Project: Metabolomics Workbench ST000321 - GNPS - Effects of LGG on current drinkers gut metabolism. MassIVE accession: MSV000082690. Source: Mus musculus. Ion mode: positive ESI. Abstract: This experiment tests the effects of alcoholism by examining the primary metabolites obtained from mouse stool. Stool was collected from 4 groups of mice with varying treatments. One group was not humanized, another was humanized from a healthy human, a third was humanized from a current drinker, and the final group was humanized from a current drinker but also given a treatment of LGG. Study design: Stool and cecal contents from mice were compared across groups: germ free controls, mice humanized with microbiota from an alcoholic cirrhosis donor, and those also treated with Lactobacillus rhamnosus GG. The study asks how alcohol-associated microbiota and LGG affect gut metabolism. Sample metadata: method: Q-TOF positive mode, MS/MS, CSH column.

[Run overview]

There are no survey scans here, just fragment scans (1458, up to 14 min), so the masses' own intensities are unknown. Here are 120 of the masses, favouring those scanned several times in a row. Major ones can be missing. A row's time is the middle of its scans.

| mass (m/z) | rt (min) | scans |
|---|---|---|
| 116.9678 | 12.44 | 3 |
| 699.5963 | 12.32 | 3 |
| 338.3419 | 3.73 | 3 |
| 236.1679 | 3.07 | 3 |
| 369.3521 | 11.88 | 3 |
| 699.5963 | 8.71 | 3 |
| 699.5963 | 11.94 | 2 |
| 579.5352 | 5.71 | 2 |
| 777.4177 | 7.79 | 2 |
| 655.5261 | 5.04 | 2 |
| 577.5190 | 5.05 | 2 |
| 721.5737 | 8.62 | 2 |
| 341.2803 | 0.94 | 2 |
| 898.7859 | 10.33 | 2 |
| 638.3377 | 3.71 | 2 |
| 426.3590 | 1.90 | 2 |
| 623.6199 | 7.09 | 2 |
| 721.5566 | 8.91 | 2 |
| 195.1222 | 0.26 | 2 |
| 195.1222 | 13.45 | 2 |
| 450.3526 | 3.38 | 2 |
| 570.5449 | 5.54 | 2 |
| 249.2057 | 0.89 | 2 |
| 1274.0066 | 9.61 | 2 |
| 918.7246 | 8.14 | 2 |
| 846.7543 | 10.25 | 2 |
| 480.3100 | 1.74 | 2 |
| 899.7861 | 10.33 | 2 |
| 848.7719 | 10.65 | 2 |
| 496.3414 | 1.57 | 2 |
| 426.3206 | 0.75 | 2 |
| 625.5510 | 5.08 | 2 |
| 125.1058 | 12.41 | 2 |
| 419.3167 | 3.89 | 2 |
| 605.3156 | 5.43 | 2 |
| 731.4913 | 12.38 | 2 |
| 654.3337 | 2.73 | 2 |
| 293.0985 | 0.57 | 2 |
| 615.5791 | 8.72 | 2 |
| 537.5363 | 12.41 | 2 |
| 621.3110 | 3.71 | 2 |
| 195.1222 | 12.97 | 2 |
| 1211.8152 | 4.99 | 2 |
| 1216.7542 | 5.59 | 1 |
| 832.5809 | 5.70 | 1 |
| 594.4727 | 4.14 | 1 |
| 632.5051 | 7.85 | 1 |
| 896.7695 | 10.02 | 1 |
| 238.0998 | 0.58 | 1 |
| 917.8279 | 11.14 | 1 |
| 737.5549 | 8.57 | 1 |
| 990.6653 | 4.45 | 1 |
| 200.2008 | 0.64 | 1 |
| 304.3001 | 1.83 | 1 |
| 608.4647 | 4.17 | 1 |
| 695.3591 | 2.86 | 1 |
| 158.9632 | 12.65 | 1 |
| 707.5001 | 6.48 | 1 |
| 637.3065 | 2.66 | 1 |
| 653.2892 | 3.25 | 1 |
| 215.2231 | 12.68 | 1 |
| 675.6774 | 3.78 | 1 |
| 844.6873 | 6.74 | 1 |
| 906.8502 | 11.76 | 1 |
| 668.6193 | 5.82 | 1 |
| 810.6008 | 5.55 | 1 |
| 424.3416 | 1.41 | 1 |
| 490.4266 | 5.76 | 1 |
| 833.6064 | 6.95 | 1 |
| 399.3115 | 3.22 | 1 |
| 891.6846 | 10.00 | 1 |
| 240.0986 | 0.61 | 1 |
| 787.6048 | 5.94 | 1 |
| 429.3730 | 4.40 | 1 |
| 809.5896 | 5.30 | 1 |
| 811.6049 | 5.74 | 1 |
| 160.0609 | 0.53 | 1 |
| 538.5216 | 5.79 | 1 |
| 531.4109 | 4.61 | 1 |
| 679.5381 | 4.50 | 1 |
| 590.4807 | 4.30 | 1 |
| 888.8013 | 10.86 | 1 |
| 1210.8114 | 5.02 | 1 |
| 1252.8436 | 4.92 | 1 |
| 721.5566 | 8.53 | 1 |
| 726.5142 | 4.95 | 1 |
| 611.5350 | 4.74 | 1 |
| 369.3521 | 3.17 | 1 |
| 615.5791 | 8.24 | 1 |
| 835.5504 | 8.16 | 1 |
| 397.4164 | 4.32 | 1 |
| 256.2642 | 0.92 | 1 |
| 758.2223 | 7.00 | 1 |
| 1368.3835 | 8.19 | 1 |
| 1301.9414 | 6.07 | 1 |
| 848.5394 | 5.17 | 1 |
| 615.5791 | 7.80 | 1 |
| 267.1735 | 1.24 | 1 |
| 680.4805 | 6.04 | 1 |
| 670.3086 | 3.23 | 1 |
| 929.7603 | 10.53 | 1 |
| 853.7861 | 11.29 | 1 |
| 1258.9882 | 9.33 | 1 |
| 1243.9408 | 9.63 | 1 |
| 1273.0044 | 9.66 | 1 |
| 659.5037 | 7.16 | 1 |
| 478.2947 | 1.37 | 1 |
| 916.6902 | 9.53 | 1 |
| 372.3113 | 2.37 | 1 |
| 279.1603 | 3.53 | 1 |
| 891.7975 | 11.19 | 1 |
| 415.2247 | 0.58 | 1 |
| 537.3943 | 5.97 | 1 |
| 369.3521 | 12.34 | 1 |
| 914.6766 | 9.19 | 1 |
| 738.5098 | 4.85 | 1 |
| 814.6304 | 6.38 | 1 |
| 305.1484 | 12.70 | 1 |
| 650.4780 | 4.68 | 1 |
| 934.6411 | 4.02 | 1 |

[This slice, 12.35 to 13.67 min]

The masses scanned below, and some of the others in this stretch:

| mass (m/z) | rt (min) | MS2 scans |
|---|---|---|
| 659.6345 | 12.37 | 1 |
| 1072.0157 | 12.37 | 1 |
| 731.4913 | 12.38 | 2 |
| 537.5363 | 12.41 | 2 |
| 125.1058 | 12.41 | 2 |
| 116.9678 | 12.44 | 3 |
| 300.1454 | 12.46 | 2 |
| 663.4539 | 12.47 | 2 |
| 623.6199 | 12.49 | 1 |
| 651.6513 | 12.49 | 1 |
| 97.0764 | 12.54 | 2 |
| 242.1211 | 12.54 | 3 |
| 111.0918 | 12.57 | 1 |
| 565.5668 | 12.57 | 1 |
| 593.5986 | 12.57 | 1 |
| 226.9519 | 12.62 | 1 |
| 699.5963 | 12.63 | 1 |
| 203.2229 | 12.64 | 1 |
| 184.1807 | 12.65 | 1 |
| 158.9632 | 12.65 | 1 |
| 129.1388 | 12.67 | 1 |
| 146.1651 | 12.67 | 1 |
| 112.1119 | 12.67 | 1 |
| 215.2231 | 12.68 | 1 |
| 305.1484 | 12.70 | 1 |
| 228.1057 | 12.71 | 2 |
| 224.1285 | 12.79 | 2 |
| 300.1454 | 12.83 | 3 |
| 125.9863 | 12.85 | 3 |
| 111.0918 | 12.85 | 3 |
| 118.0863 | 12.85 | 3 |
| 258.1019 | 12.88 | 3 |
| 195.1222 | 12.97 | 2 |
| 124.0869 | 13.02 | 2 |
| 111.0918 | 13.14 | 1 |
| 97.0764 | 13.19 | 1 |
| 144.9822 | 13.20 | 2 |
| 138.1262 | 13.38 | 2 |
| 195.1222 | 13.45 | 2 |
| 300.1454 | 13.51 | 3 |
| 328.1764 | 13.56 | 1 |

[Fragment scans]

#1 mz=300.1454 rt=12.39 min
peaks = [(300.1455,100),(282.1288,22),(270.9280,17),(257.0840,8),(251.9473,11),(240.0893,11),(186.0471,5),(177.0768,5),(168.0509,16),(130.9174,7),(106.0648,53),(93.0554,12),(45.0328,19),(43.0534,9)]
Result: Fragments with one fitting formula: 106.0648 C7H8N+, 45.0328 C2H5O+, 43.0534 C3H7+.

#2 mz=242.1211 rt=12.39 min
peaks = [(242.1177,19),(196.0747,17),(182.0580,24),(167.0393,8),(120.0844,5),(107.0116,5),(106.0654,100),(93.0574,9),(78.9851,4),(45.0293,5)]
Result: C12H20NO2S+; most likely C12H19NO2S as [M+H]+. No structure assigned. This scan alone may not settle the call.
Fragment ions: 242.1177 = C12H20NO2S+ precursor; 120.0844 = C5H14NS+; 106.0654 = C7H8N+; 78.9851 = CH3O2S+

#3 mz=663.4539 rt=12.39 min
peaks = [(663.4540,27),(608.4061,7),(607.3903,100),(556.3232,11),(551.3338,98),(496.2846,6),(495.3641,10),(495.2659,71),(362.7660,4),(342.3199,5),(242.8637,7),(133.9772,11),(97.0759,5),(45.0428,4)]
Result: [M+H]+ of C42H63O4P; a weak lead is Tris(2,4-di-tert-butylphenyl)phosphate, CC(C)(C)c1ccc(OP(=O)(Oc2ccc(C(C)(C)C)cc2C(C)(C)C)Oc2ccc(C(C)(C)C)cc2C(C)(C)C)c(C(C)(C)C)c1 or something close to it. This scan alone may not settle the call.
Fragment ions: 663.4540 = C42H64O4P+ precursor; 607.3903 = C38H56O4P+ (loss of C4H8); 495.2659 = C30H40O4P+
Structure candidates for C42H63O4P [M+H]+, most likely first: 38% Tris(2,4-di-tert-butylphenyl)phosphate, CC(C)(C)c1ccc(OP(=O)(Oc2ccc(C(C)(C)C)cc2C(C)(C)C)Oc2ccc(C(C)(C)C)cc2C(C)(C)C)c(C(C)(C)C)c1; 3% tris(2,5-ditert-butylphenyl) phosphate, CC(C)(C)c1ccc(C(C)(C)C)c(OP(=O)(Oc2cc(C(C)(C)C)ccc2C(C)(C)C)Oc2cc(C(C)(C)C)ccc2C(C)(C)C)c1; 59% something else

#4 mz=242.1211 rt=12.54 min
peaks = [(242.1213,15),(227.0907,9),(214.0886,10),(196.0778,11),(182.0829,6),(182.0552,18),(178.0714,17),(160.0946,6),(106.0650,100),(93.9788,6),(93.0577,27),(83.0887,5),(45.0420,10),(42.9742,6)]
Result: C12H20NO2S+; most likely C12H19NO2S as [M+H]+. No structure assigned.
Fragment ions: 242.1213 = C12H20NO2S+ precursor; 214.0886 = C10H16NO2S+ (loss of C2H4); 196.0778 = C10H14NOS+ (loss of C2H6O); 106.0650 = C7H8N+; 93.0577 = C6H7N+•

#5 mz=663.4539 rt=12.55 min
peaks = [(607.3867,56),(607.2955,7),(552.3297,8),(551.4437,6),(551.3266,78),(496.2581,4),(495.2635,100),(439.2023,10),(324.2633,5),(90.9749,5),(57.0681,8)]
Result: [M+H]+ of C42H63O4P; a weak lead is Tris(2,4-di-tert-butylphenyl)phosphate, CC(C)(C)c1ccc(OP(=O)(Oc2ccc(C(C)(C)C)cc2C(C)(C)C)Oc2ccc(C(C)(C)C)cc2C(C)(C)C)c(C(C)(C)C)c1 or something close to it. This scan alone may not settle the call.
Fragment ions: 551.3266 = C34H48O4P+; 495.2635 = C30H40O4P+; 439.2023 = C26H32O4P+
Structure candidates for C42H63O4P [M+H]+, most likely first: 40% Tris(2,4-di-tert-butylphenyl)phosphate, CC(C)(C)c1ccc(OP(=O)(Oc2ccc(C(C)(C)C)cc2C(C)(C)C)Oc2ccc(C(C)(C)C)cc2C(C)(C)C)c(C(C)(C)C)c1; 3% tris(2,5-ditert-butylphenyl) phosphate, CC(C)(C)c1ccc(C(C)(C)C)c(OP(=O)(Oc2cc(C(C)(C)C)ccc2C(C)(C)C)Oc2cc(C(C)(C)C)ccc2C(C)(C)C)c1; 57% something else

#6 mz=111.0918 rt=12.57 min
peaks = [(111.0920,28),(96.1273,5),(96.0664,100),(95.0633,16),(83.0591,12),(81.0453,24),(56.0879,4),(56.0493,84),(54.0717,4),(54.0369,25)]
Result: Ion formula C6H11N2+; adduct and structure open.

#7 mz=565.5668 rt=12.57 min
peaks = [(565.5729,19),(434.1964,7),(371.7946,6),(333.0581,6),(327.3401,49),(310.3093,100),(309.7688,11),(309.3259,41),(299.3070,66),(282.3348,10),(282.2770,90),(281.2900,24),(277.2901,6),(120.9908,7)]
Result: Ion formula C36H73N2O2+; adduct and structure open. This scan alone may not settle the call.

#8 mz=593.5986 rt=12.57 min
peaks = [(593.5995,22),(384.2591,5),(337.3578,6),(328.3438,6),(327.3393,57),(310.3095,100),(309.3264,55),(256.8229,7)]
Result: [M+H]+ of C38H76N2O2; a weak lead is CCCCCCCCCCCCCCCCCC(=O)NCCNC(=O)CCCCCCCCCCCCCCCCC or something close to it. Likely class: Fatty Acyls. This scan alone may not settle the call.
Fragment ions: 593.5995 = C38H77N2O2+ precursor; 337.3578 = C22H45N2+; 310.3095 = C20H40NO+; 309.3264 = C20H41N2+

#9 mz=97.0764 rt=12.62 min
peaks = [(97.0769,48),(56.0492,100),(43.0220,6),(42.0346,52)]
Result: Ion formula C5H9N2+; adduct and structure open.
Fragment ions: 97.0769 = C5H9N2+ precursor; 56.0492 = C3H6N+ (loss of C2H3N); 42.0346 = C2H4N+ (loss of C3H5N)

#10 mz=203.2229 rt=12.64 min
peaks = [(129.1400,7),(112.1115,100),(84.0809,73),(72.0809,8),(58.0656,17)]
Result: C10H26N4, seen as [M+H]+. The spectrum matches Spermine, NCCCNCCCCNCCCN (MSI level 2).
Fragment ions: 84.0809 = C5H10N+; 72.0809 = C4H10N+; 58.0656 = C3H8N+

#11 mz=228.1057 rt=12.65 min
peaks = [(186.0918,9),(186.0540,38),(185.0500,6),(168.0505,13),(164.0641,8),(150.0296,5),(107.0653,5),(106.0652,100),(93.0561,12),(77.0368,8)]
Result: Best ion formula, uncertain: C11H18NO2S+. The call may need more than this one scan.
Fragment ions: 106.0652 = C7H8N+; 93.0561 = C6H7N+•

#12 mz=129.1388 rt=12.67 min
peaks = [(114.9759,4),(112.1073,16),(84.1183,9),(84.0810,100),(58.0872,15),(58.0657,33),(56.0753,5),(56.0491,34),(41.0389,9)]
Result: Ion formula C7H17N2+; adduct and structure open. Likely class: Organonitrogen compounds.
Fragment ions: 84.0810 = C5H10N+ (loss of C2H7N); 58.0657 = C3H8N+ (loss of C4H9N); 56.0491 = C3H6N+ (loss of C4H11N); 41.0389 = C3H5+ (loss of C4H12N2)
Structure candidates for C7H16N2 [M+H]+, most likely first: 38% 3-pyrrolidin-1-ylpropan-1-amine, NCCCN1CCCC1; 62% something else

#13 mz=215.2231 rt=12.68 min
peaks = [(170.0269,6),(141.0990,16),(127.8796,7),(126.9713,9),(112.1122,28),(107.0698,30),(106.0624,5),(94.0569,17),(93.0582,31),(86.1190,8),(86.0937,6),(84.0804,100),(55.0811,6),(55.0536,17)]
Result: Fragments with one fitting formula: 112.1122 C7H14N+, 84.0804 C5H10N+. Often a marker: 84.0804 (lysine or pipecolate immonium); isomers are possible.

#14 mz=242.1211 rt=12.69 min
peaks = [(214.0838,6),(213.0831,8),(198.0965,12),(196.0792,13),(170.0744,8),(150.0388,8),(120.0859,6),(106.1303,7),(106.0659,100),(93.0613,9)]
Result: Best ion formula, uncertain: C12H20NO2S+. This scan alone may not settle the call.
Fragment ions: 196.0792 = C10H14NOS+ (loss of C2H6O); 106.0659 = C7H8N+

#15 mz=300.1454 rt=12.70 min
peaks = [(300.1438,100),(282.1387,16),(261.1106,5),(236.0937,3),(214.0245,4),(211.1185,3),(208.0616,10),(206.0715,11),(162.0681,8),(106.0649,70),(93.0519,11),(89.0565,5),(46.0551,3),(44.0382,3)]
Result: Fragments with one fitting formula: 106.0649 C7H8N+. Candidate ion formulas, none certain: C14H22NO6+ 0.11.

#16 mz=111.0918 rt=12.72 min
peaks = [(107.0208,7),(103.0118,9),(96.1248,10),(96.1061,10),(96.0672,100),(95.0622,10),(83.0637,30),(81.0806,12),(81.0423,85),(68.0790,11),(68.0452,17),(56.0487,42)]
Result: Ion formula C6H11N2+; adduct and structure open. This scan alone may not settle the call.

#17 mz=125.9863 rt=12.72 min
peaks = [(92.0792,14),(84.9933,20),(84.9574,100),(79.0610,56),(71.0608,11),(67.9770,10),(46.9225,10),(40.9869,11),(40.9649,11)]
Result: Reads as inorganic or metal-containing ion. This scan alone may not settle the call.

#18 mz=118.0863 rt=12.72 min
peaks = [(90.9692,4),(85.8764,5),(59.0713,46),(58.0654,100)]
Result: Ion formula C5H12NO2+; adduct and structure open. Likely class: Carboxylic acids and derivatives.
Fragment ions: 58.0654 = C3H8N+ (loss of C2H4O2)

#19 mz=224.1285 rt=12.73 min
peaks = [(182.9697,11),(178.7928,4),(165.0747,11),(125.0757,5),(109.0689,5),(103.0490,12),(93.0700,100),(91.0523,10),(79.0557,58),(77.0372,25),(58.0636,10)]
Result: Ion formula C12H18NO3+; adduct and structure open. This scan alone may not settle the call.

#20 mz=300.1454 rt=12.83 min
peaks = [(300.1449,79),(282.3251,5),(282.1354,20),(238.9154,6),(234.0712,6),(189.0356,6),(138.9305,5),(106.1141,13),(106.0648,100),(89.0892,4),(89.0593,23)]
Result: Fragments with one fitting formula: 106.0648 C7H8N+, 89.0593 C4H9O2+. Often a marker: 89.0593 (polyethylene glycol unit); isomers are possible. Candidate ion formulas, none certain: C14H22NO6+ 0.20.

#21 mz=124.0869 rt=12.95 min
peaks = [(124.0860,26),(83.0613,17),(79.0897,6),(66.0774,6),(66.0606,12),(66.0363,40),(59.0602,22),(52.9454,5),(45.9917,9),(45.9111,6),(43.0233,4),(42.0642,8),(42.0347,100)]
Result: C6H10N3+; most likely C6H9N3 as [M+H]+. No structure assigned. This scan alone may not settle the call.
Fragment ions: 124.0860 = C6H10N3+ precursor; 59.0602 = C2H7N2+ (loss of C4H3N); 42.0347 = C2H4N+ (loss of C4H6N2)
Structure candidates for C6H9N3 [M+H]+, most likely first: 26% 2,4,6-trimethyl-1,3,5-triazine, Cc1nc(C)nc(C)n1; 74% something else

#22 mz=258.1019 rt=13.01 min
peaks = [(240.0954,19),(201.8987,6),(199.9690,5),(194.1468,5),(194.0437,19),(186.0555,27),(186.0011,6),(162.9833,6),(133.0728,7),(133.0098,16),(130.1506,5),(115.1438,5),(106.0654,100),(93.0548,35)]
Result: Fragments with one fitting formula: 106.0654 C7H8N+, 93.0548 C3H9O3+.

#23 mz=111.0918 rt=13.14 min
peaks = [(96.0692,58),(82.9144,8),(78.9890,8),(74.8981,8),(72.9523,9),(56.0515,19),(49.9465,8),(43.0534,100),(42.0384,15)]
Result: Ion formula C6H11N2+; adduct and structure open.
Fragment ions: 43.0534 = C3H7+ (loss of C3H4N2)

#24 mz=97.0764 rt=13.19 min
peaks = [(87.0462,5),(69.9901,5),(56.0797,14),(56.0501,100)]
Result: Ion formula C5H9N2+; adduct and structure open.
Fragment ions: 56.0501 = C3H6N+ (loss of C2H3N)

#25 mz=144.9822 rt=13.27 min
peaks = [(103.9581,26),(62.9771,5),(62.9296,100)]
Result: Reads as inorganic or metal-containing ion.

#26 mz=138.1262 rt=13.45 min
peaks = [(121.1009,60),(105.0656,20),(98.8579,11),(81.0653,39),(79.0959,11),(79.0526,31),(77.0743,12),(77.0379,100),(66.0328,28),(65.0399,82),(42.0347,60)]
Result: Neutral losses: C3H9N to 79.0526. Fragments with one fitting formula: 121.1009 C9H13+.

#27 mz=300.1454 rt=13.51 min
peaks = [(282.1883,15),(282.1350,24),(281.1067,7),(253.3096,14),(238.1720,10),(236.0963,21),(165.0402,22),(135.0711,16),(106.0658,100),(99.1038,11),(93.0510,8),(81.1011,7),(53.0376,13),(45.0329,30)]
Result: Neutral losses: H2O to 282.1350. Fragments with one fitting formula: 165.0402 C6H5N4O2+, 45.0329 C2H5O+.

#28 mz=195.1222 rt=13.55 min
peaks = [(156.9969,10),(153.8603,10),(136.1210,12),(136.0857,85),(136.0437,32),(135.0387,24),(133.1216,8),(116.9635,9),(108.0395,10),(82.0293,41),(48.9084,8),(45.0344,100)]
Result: Fragments with one fitting formula: 133.1216 C7H17O2+.

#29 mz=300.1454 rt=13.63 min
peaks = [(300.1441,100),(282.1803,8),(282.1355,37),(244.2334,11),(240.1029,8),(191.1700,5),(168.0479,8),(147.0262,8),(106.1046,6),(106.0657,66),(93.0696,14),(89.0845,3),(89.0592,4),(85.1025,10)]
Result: Fragments with one fitting formula: 93.0696 C7H9+, 89.0592 C4H9O2+.

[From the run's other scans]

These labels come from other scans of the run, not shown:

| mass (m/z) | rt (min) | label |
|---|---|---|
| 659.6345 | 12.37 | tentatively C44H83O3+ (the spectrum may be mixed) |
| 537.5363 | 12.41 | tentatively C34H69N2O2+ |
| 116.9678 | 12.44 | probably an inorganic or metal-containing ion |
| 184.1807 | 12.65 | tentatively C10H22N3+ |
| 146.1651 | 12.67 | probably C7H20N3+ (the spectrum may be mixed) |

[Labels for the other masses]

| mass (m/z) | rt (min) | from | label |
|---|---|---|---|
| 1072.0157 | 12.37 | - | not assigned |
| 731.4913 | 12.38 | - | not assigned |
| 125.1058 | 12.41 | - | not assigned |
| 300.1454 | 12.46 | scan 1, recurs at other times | not assigned (perhaps background, or a peak's tail) |
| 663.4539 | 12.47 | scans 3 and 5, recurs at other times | tentatively Tris(2,4-di-tert-butylphenyl)phosphate or an isomer, C42H63O4P [M+H]+, usually a lab contaminant (perhaps background, or a peak's tail) |
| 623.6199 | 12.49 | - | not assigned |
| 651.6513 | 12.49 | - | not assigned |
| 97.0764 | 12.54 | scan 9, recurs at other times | C5H9N2+ (perhaps background, or a peak's tail) |
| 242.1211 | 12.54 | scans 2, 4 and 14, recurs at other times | probably C12H19NO2S [M+H]+ (perhaps background, or a peak's tail) |
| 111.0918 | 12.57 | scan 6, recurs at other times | probably C6H11N2+ (perhaps background, or a peak's tail) |
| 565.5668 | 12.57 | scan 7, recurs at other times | probably C36H73N2O2+ (perhaps background, or a peak's tail) |
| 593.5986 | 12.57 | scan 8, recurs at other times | tentatively CCCCCCCCCCCCCCCCCC(=O)NCCNC(=O)CCCCCCCCCCCCCCCCC or an isomer, C38H76N2O2 [M+H]+, usually a lab contaminant (perhaps background, or a peak's tail) |
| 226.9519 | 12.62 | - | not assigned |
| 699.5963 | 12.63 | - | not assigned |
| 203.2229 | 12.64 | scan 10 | putatively Spermine, C10H26N4 [M+H]+ |
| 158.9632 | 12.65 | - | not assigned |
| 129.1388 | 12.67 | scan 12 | C7H17N2+ |
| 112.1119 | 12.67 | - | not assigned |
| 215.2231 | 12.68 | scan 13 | not assigned |
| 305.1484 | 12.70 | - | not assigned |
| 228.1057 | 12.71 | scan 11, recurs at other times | tentatively C11H18NO2S+ (perhaps background, or a peak's tail) |
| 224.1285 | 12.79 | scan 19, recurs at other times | probably C12H18NO3+ (perhaps background, or a peak's tail) |
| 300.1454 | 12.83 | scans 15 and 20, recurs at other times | not assigned (perhaps background, or a peak's tail) |
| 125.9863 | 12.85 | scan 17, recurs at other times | probably an inorganic or metal-containing ion (perhaps background, or a peak's tail) |
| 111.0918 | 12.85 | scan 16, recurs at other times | probably C6H11N2+ (perhaps background, or a peak's tail) |
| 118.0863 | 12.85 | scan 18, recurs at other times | C5H12NO2+ (perhaps background, or a peak's tail) |
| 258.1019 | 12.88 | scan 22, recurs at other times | not assigned (perhaps background, or a peak's tail) |
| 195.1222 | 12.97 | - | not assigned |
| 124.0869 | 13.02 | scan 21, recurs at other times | probably C6H9N3 [M+H]+ (perhaps background, or a peak's tail) |
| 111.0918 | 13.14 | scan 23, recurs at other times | C6H11N2+ (perhaps background, or a peak's tail) |
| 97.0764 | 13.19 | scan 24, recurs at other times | C5H9N2+ (perhaps background, or a peak's tail) |
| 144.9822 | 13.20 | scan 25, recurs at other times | probably an inorganic or metal-containing ion (perhaps background, or a peak's tail) |
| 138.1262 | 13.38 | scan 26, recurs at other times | not assigned (perhaps background, or a peak's tail) |
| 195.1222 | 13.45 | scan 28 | not assigned |
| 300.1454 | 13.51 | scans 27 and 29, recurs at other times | not assigned (perhaps background, or a peak's tail) |
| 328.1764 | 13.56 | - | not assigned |